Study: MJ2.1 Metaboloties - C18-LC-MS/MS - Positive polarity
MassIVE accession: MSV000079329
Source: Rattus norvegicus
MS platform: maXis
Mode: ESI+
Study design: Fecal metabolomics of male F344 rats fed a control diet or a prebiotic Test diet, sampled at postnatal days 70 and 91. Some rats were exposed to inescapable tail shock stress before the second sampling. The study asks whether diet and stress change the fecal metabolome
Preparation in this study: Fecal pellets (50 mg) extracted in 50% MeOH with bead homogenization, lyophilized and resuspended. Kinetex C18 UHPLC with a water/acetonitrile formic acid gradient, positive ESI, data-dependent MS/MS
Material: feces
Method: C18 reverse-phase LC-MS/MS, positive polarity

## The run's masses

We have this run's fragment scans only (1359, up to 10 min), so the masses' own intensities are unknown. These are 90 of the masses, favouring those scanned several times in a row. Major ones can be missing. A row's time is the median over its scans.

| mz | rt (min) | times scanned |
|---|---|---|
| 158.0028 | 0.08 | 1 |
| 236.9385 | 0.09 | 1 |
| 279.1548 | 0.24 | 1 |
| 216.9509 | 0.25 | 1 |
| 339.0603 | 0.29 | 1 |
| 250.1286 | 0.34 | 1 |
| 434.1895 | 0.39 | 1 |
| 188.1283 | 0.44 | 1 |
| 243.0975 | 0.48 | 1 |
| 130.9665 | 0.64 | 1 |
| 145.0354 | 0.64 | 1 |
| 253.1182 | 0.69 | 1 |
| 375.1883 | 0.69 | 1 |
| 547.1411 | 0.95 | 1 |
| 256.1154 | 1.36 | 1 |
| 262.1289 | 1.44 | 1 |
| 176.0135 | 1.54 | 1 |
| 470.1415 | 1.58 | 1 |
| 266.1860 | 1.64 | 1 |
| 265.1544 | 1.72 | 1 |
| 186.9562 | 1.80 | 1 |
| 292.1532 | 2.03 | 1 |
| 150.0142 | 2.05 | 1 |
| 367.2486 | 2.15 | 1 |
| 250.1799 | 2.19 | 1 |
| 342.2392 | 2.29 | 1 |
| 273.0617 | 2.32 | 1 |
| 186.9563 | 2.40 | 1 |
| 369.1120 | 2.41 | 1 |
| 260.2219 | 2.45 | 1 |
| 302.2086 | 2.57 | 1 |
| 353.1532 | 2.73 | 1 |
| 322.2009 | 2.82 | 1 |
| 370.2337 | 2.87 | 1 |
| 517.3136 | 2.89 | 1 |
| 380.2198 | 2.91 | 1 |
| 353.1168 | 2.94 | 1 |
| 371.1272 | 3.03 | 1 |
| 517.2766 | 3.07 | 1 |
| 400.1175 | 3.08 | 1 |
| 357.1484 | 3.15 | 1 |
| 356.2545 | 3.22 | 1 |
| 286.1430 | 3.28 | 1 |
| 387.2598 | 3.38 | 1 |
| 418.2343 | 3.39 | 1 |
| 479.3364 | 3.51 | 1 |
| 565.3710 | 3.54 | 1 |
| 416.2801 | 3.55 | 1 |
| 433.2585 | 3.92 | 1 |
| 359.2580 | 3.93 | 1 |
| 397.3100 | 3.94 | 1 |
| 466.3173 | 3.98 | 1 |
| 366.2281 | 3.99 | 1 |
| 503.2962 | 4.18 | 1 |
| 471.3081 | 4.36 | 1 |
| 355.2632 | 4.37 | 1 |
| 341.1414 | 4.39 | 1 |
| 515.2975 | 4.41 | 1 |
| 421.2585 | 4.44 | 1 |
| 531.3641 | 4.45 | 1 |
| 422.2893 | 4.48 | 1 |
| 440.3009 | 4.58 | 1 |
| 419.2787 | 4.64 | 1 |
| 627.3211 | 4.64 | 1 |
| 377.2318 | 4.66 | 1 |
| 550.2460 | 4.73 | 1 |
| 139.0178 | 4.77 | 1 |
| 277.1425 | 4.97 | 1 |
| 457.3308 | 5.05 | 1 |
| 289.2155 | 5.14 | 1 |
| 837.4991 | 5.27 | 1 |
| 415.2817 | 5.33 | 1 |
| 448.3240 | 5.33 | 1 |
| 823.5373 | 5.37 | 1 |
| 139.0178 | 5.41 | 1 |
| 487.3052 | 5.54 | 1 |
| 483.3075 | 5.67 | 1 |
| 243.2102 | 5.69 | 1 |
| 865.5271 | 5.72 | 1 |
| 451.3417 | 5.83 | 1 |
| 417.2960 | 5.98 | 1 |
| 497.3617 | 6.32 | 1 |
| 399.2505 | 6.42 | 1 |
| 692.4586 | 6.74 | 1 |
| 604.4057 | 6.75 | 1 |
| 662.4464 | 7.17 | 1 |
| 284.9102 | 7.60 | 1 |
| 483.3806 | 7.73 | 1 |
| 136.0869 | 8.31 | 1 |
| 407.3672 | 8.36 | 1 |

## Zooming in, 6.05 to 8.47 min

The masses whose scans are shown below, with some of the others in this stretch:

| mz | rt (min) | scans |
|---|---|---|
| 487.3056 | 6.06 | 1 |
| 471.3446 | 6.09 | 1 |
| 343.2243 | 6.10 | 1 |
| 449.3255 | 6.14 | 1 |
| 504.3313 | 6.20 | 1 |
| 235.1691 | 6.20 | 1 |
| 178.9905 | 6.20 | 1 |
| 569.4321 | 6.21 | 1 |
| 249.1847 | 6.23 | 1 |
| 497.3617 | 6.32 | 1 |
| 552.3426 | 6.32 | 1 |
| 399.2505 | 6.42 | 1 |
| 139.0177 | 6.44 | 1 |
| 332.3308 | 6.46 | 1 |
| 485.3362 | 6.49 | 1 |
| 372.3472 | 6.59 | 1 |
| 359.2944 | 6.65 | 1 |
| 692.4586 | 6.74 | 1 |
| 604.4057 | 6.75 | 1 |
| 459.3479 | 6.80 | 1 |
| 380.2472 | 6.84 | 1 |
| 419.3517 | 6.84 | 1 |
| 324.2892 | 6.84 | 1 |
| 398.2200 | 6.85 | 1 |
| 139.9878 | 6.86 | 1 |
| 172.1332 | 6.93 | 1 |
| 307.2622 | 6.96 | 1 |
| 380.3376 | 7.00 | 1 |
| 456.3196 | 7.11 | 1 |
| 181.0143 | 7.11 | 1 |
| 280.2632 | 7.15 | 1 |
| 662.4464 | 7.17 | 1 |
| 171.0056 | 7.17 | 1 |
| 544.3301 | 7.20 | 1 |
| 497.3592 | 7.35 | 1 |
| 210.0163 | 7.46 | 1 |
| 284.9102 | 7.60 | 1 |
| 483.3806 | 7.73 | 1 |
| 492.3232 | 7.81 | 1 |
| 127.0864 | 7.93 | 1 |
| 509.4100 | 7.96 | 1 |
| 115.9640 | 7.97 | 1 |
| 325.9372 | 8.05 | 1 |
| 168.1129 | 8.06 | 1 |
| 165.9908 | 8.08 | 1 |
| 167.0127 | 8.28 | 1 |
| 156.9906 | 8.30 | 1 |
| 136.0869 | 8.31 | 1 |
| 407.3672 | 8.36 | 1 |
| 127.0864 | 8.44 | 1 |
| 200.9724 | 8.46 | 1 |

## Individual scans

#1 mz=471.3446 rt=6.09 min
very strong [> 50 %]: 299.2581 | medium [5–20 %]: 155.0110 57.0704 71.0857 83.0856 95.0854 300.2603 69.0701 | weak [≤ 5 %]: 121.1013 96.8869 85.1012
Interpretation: Low-mass fragments fit 95.0854 C7H11+, 83.0856 C6H11+, 71.0857 C5H11+, 69.0701 C5H9+, 57.0704 C4H9+. Tentative formulas, best first: C28H48NaO4+ 0.20.

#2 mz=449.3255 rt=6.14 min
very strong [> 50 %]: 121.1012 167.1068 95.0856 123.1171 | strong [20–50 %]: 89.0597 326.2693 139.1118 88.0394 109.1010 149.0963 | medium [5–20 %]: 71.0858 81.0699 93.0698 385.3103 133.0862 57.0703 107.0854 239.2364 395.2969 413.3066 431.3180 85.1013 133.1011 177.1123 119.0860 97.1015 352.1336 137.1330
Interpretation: Best ion formula, uncertain: C27H45O5+.
Annotated peaks: 57.0703 = C4H9+; 71.0858 = C5H11+; 81.0699 = C6H9+; 85.1013 = C6H13+; 93.0698 = C7H9+; 95.0856 = C7H11+; 97.1015 = C7H13+; 107.0854 = C8H11+; 109.1010 = C8H13+; 119.0860 = C9H11+; 121.1012 = C9H13+; 123.1171 = C9H15+; 133.1011 = C10H13+; 137.1330 = C10H17+; 139.1118 = C9H15O+; 149.0963 = C10H13O+; 167.1068 = C10H15O2+; 239.2364 = C16H31O+; 385.3103 = C26H41O2+ (loss of CH2O2 + H2O); 413.3066 = C27H41O3+ (loss of 2 H2O)

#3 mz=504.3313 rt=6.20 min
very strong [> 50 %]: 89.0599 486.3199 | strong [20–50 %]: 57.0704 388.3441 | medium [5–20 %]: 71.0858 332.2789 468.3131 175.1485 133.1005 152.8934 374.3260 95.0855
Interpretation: Best ion formula, uncertain: C29H46NO6+.
Annotated peaks: 57.0704 = C4H9+; 71.0858 = C5H11+; 95.0855 = C7H11+; 133.1005 = C10H13+; 175.1485 = C13H19+; 332.2789 = C18H38NO4+ (loss of C11H8O2); 468.3131 = C29H42NO4+ (loss of 2 H2O); 486.3199 = C29H44NO5+ (loss of H2O)

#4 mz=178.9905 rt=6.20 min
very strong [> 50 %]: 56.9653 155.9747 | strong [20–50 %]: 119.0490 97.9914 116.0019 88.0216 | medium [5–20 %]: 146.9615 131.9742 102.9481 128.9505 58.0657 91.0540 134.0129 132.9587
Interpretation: Likely inorganic or metal-containing ion.

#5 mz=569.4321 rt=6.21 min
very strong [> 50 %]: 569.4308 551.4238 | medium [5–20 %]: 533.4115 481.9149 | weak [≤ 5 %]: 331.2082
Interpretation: Best ion formula, uncertain: C35H57N2O4+. This scan alone may not settle the call.

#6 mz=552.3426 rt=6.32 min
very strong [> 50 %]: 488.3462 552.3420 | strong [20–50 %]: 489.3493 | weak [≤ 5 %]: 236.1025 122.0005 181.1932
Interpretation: Tentative formulas, best first: C28H52NNaO6P+ 0.11.

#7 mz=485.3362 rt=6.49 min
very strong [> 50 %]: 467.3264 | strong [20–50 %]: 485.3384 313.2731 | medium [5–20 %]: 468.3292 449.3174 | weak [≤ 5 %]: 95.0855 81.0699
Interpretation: Best ion formula, uncertain: C29H45N2O4+. This scan alone may not settle the call.
Annotated peaks: 81.0699 = C6H9+; 95.0855 = C7H11+; 313.2731 = C19H37O3+ (loss of C10H8N2O); 449.3174 = C29H41N2O2+ (loss of 2 H2O); 467.3264 = C29H43N2O3+ (loss of H2O); 485.3384 = C29H45N2O4+ (precursor)

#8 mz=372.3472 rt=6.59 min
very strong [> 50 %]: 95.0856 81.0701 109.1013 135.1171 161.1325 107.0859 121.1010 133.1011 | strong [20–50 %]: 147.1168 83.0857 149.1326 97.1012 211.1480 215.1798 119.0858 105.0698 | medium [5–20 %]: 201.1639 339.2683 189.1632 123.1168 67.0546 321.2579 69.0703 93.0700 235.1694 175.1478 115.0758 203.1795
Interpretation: Tentative formulas, best first: C22H46NO3+ 0.77. Top candidate: [M+H]+ of C22H45NO3. Under C22H46NO3+: fragments: 203.1795 C15H23+, 201.1639 C15H21+, 189.1632 C14H21+, 175.1478 C13H19+, 161.1325 C12H17+, 149.1326 C11H17+, 147.1168 C11H15+, 135.1171 C10H15+, 133.1011 C10H13+, 123.1168 C9H15+, 121.1010 C9H13+, 119.0858 C9H11+, 115.0758 C6H11O2+, 109.1013 C8H13+, 107.0859 C8H11+, 105.0698 C8H9+, 97.1012 C7H13+, 95.0856 C7H11+, 93.0700 C7H9+, 83.0857 C6H11+, 81.0701 C6H9+, 69.0703 C5H9+, 67.0546 C5H7+.

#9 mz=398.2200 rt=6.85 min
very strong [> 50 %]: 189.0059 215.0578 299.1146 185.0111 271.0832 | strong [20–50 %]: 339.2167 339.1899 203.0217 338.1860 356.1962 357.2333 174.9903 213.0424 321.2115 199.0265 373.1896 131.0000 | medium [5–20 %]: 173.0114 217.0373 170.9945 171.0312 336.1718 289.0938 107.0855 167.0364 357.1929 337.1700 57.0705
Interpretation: Low-mass fragments fit 107.0855 C8H11+, 57.0705 C4H9+.

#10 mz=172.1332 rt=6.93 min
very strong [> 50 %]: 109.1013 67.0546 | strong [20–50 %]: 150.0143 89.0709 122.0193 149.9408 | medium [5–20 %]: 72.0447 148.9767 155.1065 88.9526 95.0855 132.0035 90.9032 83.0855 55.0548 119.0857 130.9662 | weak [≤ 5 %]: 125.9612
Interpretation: Best ion formula, uncertain: C9H18NO2+. May be an in-source fragment.
Annotated peaks: 55.0548 = C4H7+ (loss of C5H11NO2); 67.0546 = C5H7+ (loss of C4H11NO2); 72.0447 = C3H6NO+ (loss of C6H12O); 83.0855 = C6H11+ (loss of C3H7NO2); 95.0855 = C7H11+ (loss of C2H7NO2); 109.1013 = C8H13+ (loss of CH5NO2); 119.0857 = C9H11+ (loss of 2 H2O + NH3); 155.1065 = C9H15O2+ (loss of NH3)

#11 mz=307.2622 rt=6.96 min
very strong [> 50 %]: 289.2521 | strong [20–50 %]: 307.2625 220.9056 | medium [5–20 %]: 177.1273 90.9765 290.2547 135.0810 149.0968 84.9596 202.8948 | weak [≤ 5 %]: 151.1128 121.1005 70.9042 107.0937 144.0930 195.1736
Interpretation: Best ion formula, uncertain: C20H35O2+.
Annotated peaks: 121.1005 = C9H13+ (loss of C11H22O2); 135.0810 = C9H11O+ (loss of C11H24O); 149.0968 = C10H13O+ (loss of C10H22O); 151.1128 = C10H15O+ (loss of C10H20O); 177.1273 = C12H17O+ (loss of C8H18O); 195.1736 = C13H23O+ (loss of C7H12O); 289.2521 = C20H33O+ (loss of H2O); 307.2625 = C20H35O2+ (precursor)

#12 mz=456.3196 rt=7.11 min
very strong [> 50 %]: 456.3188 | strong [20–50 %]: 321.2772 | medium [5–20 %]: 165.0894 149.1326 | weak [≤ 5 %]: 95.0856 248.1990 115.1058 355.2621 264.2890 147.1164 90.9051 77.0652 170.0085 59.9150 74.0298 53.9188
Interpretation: Low-mass fragments fit 170.0085 C6H4NO5+, 149.1326 C11H17+, 147.1164 C11H15+, 95.0856 C7H11+.

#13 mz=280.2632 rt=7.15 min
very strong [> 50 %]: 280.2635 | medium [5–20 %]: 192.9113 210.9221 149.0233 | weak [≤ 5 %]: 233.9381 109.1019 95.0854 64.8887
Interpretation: Best ion formula, uncertain: C18H34NO+. This scan alone may not settle the call.

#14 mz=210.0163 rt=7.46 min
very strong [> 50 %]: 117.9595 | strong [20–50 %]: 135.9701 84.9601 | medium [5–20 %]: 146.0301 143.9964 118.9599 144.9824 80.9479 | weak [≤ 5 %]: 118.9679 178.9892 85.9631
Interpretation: Likely inorganic or metal-containing ion.

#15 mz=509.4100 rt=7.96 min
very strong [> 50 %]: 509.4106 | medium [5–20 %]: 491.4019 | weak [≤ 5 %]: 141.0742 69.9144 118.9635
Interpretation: Best ion formula, uncertain: C33H53N2O2+.
Possible structures for C33H52N2O2 [M+H]+ (probability): Cc1ncc2c(n1)C(C)(C)C1CCC3(C)C(CC(O)C4C(C5(C)CCCC(C)(C)O5)CCC43C)C1(C)C2 0.27; CC(C)=CCCC(C)(O)C1CCC2(C)C1C(O)CC1C3(C)Cc4cnc(C)nc4C(C)(C)C3CCC12C 0.07; CC(C)CCCC(C)C1CCC2C3CC=C4CC(C(CC(=O)O)c5cnc[nH]5)CCC4(C)C3CCC12C 0.06; something else 0.60
Annotated peaks: 491.4019 = C33H51N2O+ (loss of H2O); 509.4106 = C33H53N2O2+ (precursor)

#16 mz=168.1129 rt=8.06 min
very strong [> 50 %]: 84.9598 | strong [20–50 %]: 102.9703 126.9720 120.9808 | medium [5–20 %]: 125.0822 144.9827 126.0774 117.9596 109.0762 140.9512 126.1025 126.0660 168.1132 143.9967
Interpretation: Composition C8H14N3O+; not identified further. Another ion of the same compound would help confirm this. Much of the strong signal is not assigned to this ion.

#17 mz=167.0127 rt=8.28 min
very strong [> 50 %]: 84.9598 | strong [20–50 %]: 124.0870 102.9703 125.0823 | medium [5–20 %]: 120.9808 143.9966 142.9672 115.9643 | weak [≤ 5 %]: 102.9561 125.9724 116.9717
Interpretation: Likely inorganic or metal-containing ion.

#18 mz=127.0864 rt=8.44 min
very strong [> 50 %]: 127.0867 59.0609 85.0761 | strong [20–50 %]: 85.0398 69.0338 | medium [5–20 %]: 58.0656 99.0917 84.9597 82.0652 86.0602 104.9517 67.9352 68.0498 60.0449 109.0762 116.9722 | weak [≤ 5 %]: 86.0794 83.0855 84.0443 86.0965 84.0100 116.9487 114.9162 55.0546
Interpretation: [M+H]+ of C6H10N2O; best candidate, uncertain: 2,4-dimethyl-4,5-dihydro-1H-pyrimidin-6-one, CC1=NC(C)CC(=O)N1.
Possible structures for C6H10N2O [M+H]+ (probability): 2,4-dimethyl-4,5-dihydro-1H-pyrimidin-6-one, CC1=NC(C)CC(=O)N1 0.62; 2-methyl-1,4,5,6-tetrahydro-1,3-diazepin-7-one, CC1=NCCCC(=O)N1 0.04; something else 0.34
Annotated peaks: 55.0546 = C4H7+ (loss of C2H4N2O); 58.0656 = C3H8N+ (loss of C3H3NO); 59.0609 = C2H7N2+ (loss of C4H4O); 60.0449 = C2H6NO+ (loss of C4H5N); 68.0498 = C4H6N+ (loss of C2H5NO); 69.0338 = C4H5O+ (loss of C2H6N2); 82.0652 = C5H8N+ (loss of CH3NO); 84.0443 = C4H6NO+ (loss of C2H5N); 85.0398 = C3H5N2O+ (loss of C3H6); 85.0761 = C4H9N2+ (loss of C2H2O); 86.0602 = C4H8NO+ (loss of C2H3N); 99.0917 = C5H11N2+ (loss of CO); 109.0762 = C6H9N2+ (loss of H2O); 127.0867 = C6H11N2O+ (precursor)

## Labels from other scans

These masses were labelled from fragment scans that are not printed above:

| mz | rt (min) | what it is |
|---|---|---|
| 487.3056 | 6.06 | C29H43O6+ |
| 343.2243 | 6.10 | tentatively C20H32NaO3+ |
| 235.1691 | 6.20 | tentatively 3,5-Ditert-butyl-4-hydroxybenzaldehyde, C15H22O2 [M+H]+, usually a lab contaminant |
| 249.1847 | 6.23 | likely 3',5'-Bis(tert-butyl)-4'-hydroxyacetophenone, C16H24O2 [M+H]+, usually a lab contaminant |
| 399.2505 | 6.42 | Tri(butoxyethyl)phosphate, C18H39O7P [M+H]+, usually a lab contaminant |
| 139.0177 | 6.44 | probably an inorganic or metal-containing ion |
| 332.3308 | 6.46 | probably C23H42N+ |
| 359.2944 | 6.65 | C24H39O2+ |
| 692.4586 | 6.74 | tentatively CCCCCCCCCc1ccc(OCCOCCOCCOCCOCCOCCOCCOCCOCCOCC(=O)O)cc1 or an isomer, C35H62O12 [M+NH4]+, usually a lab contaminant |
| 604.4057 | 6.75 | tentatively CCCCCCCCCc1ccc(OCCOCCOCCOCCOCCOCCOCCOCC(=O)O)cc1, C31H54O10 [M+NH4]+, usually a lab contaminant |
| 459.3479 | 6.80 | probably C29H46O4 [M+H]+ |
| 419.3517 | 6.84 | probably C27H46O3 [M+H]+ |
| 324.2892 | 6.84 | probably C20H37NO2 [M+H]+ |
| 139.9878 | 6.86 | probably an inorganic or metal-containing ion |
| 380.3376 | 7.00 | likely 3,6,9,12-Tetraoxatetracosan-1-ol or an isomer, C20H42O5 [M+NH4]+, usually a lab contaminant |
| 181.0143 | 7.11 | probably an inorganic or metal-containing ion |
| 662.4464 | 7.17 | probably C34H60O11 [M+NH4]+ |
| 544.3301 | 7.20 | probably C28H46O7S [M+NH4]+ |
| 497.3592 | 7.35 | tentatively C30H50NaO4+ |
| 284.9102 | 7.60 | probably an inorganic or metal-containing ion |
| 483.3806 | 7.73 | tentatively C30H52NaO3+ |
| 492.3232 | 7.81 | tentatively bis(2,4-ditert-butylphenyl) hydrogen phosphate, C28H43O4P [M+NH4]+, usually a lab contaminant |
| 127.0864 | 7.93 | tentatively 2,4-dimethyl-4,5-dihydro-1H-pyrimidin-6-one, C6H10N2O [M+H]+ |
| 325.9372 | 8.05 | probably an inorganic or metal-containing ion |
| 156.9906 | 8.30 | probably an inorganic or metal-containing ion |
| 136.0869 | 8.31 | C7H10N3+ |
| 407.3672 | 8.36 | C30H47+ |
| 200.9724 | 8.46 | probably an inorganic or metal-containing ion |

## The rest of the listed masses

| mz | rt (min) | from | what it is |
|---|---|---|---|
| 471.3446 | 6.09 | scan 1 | not assigned |
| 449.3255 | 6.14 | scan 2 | tentatively C27H45O5+ |
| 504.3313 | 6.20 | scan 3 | tentatively C29H46NO6+ |
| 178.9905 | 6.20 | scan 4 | probably an inorganic or metal-containing ion |
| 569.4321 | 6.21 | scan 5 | tentatively C35H57N2O4+ |
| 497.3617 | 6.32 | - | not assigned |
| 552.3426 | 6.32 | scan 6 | not assigned |
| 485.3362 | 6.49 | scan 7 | tentatively C29H45N2O4+ |
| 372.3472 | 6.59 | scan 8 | not assigned |
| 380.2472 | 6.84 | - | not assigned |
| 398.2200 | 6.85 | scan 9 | not assigned |
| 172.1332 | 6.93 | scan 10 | tentatively C9H18NO2+ |
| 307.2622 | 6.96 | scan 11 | tentatively C20H35O2+ |
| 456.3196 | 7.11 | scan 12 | not assigned |
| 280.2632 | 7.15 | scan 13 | tentatively C18H34NO+ |
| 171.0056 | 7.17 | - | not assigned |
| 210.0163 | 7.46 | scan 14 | probably an inorganic or metal-containing ion |
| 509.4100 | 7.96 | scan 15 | tentatively C33H53N2O2+ |
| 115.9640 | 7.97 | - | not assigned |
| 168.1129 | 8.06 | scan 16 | probably C8H14N3O+ (the spectrum may be mixed) |
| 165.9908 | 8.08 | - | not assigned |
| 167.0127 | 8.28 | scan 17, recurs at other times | probably an inorganic or metal-containing ion (perhaps background, or a peak's tail) |
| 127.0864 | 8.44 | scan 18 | tentatively 2,4-dimethyl-4,5-dihydro-1H-pyrimidin-6-one, C6H10N2O [M+H]+ |